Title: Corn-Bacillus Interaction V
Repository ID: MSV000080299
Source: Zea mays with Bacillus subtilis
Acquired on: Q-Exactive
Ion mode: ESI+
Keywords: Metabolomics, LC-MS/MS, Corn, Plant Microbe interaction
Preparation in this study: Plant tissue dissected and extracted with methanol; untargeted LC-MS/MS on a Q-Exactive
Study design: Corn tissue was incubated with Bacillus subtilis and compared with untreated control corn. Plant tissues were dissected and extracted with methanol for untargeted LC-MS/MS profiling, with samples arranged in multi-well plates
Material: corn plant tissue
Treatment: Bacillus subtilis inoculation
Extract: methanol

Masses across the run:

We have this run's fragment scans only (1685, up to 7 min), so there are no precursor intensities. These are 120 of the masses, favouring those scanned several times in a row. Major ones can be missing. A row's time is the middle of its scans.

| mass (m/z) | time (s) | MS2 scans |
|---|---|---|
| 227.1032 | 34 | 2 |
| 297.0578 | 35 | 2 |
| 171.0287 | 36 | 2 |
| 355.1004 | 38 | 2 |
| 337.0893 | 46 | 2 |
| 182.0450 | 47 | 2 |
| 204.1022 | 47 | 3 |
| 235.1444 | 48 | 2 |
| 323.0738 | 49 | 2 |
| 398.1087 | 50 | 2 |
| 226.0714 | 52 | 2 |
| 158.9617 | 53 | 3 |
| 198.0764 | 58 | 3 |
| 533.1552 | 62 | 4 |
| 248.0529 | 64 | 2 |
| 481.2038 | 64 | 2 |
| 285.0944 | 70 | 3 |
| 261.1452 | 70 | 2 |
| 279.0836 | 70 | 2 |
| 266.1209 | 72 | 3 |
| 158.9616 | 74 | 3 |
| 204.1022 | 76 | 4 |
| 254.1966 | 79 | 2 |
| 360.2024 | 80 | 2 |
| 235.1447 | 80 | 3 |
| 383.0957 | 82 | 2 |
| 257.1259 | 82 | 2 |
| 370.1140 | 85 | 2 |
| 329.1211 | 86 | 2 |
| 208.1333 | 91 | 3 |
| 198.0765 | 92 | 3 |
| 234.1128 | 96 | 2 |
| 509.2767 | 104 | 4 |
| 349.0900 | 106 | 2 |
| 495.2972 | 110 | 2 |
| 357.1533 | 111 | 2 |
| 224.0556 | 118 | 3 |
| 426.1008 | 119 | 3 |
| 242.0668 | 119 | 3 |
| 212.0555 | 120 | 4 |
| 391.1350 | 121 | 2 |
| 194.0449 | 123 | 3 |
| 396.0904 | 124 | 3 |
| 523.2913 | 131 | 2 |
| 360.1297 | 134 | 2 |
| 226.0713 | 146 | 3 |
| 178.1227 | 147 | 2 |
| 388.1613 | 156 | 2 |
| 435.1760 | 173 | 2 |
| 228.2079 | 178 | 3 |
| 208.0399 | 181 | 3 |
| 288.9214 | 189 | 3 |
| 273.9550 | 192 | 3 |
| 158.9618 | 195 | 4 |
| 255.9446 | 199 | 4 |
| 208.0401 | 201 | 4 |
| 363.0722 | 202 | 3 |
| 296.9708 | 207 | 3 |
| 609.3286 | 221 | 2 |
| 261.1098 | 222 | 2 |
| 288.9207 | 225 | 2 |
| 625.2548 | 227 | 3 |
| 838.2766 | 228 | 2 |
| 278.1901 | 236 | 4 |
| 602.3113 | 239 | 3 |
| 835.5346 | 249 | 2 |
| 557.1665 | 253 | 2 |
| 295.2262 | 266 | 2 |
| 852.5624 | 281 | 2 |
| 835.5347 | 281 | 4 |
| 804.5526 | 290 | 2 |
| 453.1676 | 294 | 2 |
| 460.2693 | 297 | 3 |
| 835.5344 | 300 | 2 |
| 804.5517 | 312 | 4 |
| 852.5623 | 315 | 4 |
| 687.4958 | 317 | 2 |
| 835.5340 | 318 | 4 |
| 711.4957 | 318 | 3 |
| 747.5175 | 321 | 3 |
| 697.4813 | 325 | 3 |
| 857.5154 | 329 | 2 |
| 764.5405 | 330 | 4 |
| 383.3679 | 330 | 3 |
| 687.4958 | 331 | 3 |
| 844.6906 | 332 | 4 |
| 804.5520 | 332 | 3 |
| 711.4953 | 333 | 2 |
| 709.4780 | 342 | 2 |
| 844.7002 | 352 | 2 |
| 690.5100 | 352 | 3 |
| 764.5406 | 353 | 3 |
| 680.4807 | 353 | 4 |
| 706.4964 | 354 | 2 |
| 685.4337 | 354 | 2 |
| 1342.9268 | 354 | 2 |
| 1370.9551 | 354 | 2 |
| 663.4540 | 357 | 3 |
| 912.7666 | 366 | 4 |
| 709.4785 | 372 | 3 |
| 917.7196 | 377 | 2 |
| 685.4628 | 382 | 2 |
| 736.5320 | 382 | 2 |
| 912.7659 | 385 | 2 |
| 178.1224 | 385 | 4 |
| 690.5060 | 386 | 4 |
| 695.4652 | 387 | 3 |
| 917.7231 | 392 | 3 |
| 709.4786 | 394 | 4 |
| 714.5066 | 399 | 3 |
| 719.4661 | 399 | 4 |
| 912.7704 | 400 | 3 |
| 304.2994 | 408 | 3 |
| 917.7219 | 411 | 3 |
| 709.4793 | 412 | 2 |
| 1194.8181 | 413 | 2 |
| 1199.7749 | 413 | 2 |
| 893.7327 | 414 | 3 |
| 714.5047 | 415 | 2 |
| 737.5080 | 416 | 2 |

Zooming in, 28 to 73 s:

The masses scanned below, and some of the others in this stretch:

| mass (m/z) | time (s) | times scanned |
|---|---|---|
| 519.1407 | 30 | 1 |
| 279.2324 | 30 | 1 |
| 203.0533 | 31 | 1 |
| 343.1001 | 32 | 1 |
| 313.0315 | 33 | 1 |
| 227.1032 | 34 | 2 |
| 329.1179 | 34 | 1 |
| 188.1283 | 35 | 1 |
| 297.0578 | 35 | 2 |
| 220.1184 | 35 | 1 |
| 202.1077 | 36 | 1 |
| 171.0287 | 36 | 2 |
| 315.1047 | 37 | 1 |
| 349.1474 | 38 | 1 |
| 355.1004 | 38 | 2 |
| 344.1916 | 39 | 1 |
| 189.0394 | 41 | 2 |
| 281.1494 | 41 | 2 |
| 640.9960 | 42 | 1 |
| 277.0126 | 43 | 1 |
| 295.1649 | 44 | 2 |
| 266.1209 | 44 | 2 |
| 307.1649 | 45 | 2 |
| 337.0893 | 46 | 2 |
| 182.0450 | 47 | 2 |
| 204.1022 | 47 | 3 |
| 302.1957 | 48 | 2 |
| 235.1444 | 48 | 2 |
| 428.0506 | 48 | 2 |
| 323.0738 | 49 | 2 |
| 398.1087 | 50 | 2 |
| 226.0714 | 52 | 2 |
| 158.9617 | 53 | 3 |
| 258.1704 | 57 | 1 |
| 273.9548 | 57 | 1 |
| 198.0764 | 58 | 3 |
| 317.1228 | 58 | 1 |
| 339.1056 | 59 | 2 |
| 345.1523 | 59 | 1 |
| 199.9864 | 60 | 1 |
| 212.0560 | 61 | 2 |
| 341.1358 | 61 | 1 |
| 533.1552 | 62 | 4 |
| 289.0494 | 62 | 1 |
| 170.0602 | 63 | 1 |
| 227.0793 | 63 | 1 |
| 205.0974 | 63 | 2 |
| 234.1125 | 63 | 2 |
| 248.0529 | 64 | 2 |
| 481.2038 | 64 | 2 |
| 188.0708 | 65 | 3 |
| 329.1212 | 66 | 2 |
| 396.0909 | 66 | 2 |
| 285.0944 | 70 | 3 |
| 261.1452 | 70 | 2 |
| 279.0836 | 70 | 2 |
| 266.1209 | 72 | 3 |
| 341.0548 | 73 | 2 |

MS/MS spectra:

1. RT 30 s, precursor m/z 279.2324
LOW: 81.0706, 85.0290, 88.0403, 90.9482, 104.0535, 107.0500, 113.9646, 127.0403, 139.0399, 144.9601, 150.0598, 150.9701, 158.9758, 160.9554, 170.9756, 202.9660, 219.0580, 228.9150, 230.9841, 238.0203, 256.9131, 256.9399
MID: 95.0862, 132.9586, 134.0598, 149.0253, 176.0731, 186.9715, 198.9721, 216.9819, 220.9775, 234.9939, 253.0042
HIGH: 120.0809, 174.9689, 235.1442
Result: Low-mass fragments fit 95.0862 C7H11+. No formula scored well. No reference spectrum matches.

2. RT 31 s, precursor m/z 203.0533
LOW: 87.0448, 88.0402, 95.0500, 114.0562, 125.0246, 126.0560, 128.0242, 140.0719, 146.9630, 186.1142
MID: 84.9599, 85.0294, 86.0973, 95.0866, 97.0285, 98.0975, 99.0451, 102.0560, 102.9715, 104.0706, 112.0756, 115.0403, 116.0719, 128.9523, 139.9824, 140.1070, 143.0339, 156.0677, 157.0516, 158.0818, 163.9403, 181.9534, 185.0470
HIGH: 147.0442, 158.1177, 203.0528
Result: Tentative composition C6H12NaO6+. A better scan would help confirm this. Some main peaks are unassigned, so the spectrum may be mixed.

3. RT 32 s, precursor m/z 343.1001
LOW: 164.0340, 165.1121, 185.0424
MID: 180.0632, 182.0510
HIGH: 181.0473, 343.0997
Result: Tentative composition C13H20NaO9+.
Peaks: 343.0997 C13H20NaO9+ precursor | 185.0424 C6H10NaO5+ | 181.0473 C7H10NaO4+

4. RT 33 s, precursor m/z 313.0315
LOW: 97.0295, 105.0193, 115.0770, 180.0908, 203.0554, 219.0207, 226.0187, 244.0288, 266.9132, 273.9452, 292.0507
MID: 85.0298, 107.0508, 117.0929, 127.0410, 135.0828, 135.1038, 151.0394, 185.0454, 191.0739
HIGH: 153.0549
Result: Tentative composition C11H14KO8+. This ion alone may not settle the call.
Peaks: 185.0454 C8H9O5+ | 153.0549 C8H9O3+ | 151.0394 C8H7O3+

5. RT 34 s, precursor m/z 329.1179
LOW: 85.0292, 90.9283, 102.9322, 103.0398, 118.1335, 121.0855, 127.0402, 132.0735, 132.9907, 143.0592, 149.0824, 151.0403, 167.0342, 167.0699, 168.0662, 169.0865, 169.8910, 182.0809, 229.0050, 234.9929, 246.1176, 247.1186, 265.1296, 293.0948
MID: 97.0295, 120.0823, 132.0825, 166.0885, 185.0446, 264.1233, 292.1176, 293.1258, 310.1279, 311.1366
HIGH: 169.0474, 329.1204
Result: Low-mass fragments fit 168.0662 C8H10NO3+, 97.0295 C5H5O2+, 85.0292 C4H5O2+. No formula scored well. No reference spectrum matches.

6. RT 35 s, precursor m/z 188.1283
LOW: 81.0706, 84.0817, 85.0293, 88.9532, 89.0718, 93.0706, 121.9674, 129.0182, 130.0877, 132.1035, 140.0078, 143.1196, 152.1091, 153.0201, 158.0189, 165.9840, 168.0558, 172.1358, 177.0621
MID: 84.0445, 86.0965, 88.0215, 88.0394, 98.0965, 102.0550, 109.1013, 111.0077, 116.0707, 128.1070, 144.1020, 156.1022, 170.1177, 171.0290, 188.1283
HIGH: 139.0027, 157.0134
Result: Tentative composition C9H18NO3+. This spectrum alone may not be enough to confirm it. Some main peaks are unassigned, so the spectrum may be mixed.

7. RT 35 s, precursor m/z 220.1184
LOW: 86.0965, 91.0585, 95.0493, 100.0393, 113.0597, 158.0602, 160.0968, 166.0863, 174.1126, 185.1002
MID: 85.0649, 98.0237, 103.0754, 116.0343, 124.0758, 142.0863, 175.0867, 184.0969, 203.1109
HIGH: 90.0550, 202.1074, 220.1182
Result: pantothenic acid, C9H17NO5, [M+H]+, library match (level 2). SMILES CC(C)(CO)C(O)C(=O)NCCC(=O)O Isomers are not excluded. Class: Organooxygen compounds.
Peaks: 220.1182 C9H18NO5+ precursor | 202.1074 C9H16NO4+ (H2O lost) | 184.0969 C9H14NO3+ (2 H2O lost) | 174.1126 C8H16NO3+ (CH2O2 lost) | 166.0863 C9H12NO2+ (3 H2O lost) | 160.0968 C7H14NO3+ (*CNC(=O)C(O)C(C)(C)CO) | 142.0863 C7H12NO2+ (C2H6O3 lost) | 124.0758 C7H10NO+ | 116.0343 C4H6NO3+ (*C(=O)NCCC(=O)O) | 113.0597 C6H9O2+ | 103.0754 C5H11O2+ (*C(O)C(C)(C)CO) | 100.0393 C4H6NO2+ | 98.0237 C4H4NO2+ | 95.0493 C6H7O+ | 90.0550 C3H8NO2+ | 86.0965 C5H12N+ | 85.0649 C5H9O+

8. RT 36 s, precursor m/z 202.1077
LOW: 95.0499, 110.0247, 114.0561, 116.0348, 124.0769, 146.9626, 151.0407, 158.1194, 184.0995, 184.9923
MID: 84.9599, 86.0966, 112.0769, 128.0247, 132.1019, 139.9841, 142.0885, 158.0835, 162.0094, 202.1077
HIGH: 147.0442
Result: Comes out with scan 7, and together they fit one molecule, C9H17NO5, as [M+H]+ there and [M+H-H2O]+ here. That would make the ion C9H16NO4+.

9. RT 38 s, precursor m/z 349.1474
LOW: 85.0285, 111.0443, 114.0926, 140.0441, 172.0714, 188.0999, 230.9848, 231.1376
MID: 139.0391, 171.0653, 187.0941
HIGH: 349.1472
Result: Ion C13H26NaO9+, likely [M+Na]+ of C13H26O9; structure open.
Peaks: 349.1472 C13H26NaO9+ precursor | 187.0941 C7H16NaO4+ | 171.0653 C8H11O4+ | 139.0391 C7H7O3+ | 111.0443 C6H7O2+ | 85.0285 C4H5O2+

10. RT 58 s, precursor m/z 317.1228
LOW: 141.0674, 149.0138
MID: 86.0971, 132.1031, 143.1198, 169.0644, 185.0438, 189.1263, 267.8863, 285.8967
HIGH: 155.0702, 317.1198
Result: Precursor loses C6H10O5 to 155.0702. Low-mass fragments fit 86.0971 C5H12N+. Possible markers: 86.0971 (leucine or isoleucine immonium). No formula scored well. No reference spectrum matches.

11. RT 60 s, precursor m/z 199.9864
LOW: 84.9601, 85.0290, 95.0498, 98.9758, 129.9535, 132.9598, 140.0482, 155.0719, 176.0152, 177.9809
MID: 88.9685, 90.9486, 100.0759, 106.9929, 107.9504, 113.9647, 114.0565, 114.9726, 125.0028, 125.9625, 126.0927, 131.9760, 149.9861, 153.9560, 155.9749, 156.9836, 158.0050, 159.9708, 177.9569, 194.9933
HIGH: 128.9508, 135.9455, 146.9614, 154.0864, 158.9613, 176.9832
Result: Likely inorganic or metal-containing ion.

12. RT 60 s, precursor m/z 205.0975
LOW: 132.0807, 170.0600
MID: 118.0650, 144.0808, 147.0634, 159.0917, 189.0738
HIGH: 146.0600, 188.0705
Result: Level 2: Tryptophan | C11H12N2O2 | [M+H]+ | NC(Cc1c[nH]c2ccccc12)C(=O)O The spectrum does not separate it from O=C(O)CNCc1c[nH]c2ccccc12. (Organoheterocyclic compounds / Indoles and derivatives).
Peaks: 188.0705 C11H10NO2+ (NH3 lost) | 170.0600 C11H8NO+ (H2O + NH3 lost) | 159.0917 C10H11N2+ (CH2O2 lost) | 146.0600 C9H8NO+ (C2H5NO lost) | 144.0808 C10H10N+ (CH3NO2 lost) | 132.0807 C9H10N+ (C2H3NO2 lost) | 118.0650 C8H8N+ (C3H5NO2 lost)

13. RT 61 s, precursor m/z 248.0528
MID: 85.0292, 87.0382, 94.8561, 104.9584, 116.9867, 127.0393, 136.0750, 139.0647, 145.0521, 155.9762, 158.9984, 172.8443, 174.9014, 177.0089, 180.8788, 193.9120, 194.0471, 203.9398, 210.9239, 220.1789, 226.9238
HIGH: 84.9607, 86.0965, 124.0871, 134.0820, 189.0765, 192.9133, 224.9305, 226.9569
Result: Likely iron adduct ion: FeC9H20O2S+. A better scan would help confirm this.

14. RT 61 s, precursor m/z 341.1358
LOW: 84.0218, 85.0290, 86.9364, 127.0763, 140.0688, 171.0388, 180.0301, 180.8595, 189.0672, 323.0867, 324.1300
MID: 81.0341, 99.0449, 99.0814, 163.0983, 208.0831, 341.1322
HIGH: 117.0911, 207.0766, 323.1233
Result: Tentative composition C15H21N2O7+.
Peaks: 341.1322 C15H21N2O7+ precursor | 323.1233 C15H19N2O6+ (H2O lost) | 208.0831 C10H12N2O3+• | 207.0766 C10H11N2O3+ | 117.0911 C6H13O2+ | 99.0814 C6H11O+ | 99.0449 C5H7O2+ | 81.0341 C5H5O+

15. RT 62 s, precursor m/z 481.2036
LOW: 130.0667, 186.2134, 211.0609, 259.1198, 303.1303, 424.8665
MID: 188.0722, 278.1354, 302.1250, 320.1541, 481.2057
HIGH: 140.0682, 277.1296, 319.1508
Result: Tentative composition C19H33N2O12+. This ion alone may not settle the call.
Peaks: 481.2057 C19H33N2O12+ precursor | 319.1508 C13H23N2O7+ | 302.1250 C13H20NO7+ | 277.1296 C12H21O7+

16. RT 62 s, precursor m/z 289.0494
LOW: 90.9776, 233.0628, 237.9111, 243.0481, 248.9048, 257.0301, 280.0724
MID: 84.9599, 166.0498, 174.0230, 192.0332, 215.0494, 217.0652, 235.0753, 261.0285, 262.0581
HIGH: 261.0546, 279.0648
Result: Tentative composition C18H9O4+.
Peaks: 261.0546 C17H9O3+ (CO lost) | 217.0652 C16H9O+ (C2O3 lost)

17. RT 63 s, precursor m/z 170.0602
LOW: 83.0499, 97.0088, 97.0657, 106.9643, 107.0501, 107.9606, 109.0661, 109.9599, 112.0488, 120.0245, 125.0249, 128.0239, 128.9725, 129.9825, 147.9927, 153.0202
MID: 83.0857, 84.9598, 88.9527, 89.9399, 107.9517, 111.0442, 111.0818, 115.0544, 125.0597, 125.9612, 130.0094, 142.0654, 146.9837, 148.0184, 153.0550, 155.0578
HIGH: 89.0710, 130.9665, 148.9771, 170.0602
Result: Tentative composition C11H8NO+. This ion alone may not settle the call. Some main peaks are unassigned, so the spectrum may be mixed.

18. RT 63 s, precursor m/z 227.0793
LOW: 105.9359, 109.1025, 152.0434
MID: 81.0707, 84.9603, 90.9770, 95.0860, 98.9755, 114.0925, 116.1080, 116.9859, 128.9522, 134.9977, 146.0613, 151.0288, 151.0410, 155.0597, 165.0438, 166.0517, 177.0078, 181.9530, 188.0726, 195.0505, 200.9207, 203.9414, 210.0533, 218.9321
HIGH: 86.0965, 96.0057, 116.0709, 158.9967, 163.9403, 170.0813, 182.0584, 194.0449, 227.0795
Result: Comes out with scan 12, and together they fit one molecule, C11H12N2O2, as [M+H]+ there and [M+Na]+ here. So this ion is probably C11H12N2NaO2+.

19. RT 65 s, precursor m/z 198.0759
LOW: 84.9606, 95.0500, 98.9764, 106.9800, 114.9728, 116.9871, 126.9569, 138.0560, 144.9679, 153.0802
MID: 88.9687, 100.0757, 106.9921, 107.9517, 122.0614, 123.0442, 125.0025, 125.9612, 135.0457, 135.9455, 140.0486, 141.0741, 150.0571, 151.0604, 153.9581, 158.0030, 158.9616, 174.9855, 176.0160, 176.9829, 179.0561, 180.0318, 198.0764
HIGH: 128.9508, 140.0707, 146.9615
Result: Tentative composition C9H12NO4+. A better scan would help confirm this. Some main peaks are unassigned, so the spectrum may be mixed.

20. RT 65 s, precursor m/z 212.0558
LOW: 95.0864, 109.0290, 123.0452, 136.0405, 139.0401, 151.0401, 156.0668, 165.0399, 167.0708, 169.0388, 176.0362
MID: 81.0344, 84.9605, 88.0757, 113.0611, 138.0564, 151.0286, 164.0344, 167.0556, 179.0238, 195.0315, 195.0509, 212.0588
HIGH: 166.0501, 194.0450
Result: Likely DIMBOA, COc1ccc2c(c1)OC(O)C(=O)N2O (C9H9NO5, [M+H]+). Class: Benzoxazines.
Structure candidates for C9H9NO5 [M+H]+, most likely first: DIMBOA, COc1ccc2c(c1)OC(O)C(=O)N2O, p=0.77 | something else, p=0.23
Peaks: 194.0450 C9H8NO4+ (H2O lost) | 166.0501 C8H8NO3+ (CH2O2 lost) | 164.0344 C8H6NO3+ (CH4O2 lost) | 81.0344 C5H5O+

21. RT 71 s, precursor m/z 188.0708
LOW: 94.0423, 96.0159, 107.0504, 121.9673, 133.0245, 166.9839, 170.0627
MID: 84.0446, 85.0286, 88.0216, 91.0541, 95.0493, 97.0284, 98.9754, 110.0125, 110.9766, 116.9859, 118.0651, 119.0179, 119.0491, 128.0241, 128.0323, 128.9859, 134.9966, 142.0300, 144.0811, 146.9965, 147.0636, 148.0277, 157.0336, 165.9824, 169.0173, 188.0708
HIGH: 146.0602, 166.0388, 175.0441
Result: Appears at about the same time as scan 12, and together they fit one molecule, C11H12N2O2, as [M+H]+ there and [M+H-NH3]+ here. So this ion is probably C11H10NO2+.

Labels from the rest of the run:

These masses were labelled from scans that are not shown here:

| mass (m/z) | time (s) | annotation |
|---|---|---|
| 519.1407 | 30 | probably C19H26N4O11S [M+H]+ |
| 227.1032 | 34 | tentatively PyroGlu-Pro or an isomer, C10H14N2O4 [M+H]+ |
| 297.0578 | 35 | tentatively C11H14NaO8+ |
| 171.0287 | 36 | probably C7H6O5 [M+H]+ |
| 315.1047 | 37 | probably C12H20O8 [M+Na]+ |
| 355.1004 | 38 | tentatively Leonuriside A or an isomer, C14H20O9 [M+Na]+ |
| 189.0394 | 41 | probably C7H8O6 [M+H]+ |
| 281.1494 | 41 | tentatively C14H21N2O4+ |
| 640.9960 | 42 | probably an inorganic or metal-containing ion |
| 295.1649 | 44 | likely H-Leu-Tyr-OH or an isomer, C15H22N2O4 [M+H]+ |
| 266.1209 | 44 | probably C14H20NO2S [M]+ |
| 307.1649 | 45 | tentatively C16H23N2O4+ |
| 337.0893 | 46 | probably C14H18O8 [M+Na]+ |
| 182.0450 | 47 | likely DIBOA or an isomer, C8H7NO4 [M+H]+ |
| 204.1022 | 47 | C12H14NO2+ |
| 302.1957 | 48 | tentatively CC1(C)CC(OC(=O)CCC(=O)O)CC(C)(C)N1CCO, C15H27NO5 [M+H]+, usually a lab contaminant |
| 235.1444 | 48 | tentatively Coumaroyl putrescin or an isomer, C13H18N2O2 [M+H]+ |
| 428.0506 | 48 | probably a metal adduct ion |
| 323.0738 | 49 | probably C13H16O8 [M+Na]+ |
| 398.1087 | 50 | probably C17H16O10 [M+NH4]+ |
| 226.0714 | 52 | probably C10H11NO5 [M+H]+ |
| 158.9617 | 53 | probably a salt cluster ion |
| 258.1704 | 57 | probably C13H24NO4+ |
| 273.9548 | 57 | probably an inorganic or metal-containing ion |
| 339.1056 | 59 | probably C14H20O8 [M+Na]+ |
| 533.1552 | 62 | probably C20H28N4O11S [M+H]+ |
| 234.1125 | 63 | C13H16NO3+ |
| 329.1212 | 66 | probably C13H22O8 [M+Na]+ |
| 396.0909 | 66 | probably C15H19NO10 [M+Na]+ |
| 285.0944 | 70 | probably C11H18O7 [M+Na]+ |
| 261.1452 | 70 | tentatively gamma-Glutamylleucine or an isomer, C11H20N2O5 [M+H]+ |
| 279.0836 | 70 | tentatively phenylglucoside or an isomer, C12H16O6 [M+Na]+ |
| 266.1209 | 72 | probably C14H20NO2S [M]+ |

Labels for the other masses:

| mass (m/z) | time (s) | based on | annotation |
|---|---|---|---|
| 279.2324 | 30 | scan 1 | unknown |
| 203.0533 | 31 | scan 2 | tentatively C6H12NaO6+ (the spectrum may be mixed) |
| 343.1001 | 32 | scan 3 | tentatively C13H20NaO9+ |
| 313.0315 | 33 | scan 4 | tentatively C11H14KO8+ |
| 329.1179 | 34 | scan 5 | unknown |
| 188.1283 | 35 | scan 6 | tentatively C9H18NO3+ (the spectrum may be mixed) |
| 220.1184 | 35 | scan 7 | putatively pantothenic acid, C9H17NO5 [M+H]+ |
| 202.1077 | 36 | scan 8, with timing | probably [M+H-H2O]+ of the molecule that gives 220.1184 (putatively pantothenic acid) |
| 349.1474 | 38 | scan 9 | probably C13H26O9 [M+Na]+ |
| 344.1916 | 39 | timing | probably [M+NH4]+ of the molecule that gives 349.1474 (C13H26O9) |
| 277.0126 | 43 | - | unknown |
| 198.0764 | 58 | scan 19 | tentatively C9H12NO4+ (the spectrum may be mixed) |
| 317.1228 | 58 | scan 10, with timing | probably [M+H]+ of the molecule that gives 339.1056 (C14H20O8) |
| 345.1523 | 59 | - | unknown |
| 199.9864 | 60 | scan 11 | probably an inorganic or metal-containing ion |
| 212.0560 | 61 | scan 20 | likely DIMBOA, C9H9NO5 [M+H]+ |
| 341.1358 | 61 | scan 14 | tentatively C15H21N2O7+ |
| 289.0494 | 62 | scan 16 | tentatively C18H9O4+ |
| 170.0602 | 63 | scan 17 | tentatively C11H8NO+ (the spectrum may be mixed) |
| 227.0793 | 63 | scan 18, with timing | probably [M+Na]+ of the molecule that gives 205.0974 (putatively Tryptophan or an isomer) |
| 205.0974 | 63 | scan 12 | putatively Tryptophan or an isomer, C11H12N2O2 [M+H]+ |
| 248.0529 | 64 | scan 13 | probably an iron adduct ion |
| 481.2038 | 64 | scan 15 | tentatively C19H33N2O12+ |
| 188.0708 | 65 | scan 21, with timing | probably [M+H-NH3]+ of the molecule that gives 205.0974 (putatively Tryptophan or an isomer) |
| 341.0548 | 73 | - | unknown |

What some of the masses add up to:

- At 35 s, 2 masses probably come from one molecule, putatively pantothenic acid (C9H17NO5): 220.1184 [M+H]+ and 202.1077 [M+H-H2O]+.
- At 38 s, 2 masses probably come from one molecule, C13H26O9: 349.1474 [M+Na]+ and 344.1916 [M+NH4]+.
- At 59 s, 2 masses probably come from one molecule, C14H20O8: 339.1056 [M+Na]+ and 317.1228 [M+H]+.
- At 63 s, 3 masses probably come from one molecule, putatively Tryptophan or an isomer (C11H12N2O2): 205.0974 [M+H]+, 227.0793 [M+Na]+ and 188.0708 [M+H-NH3]+.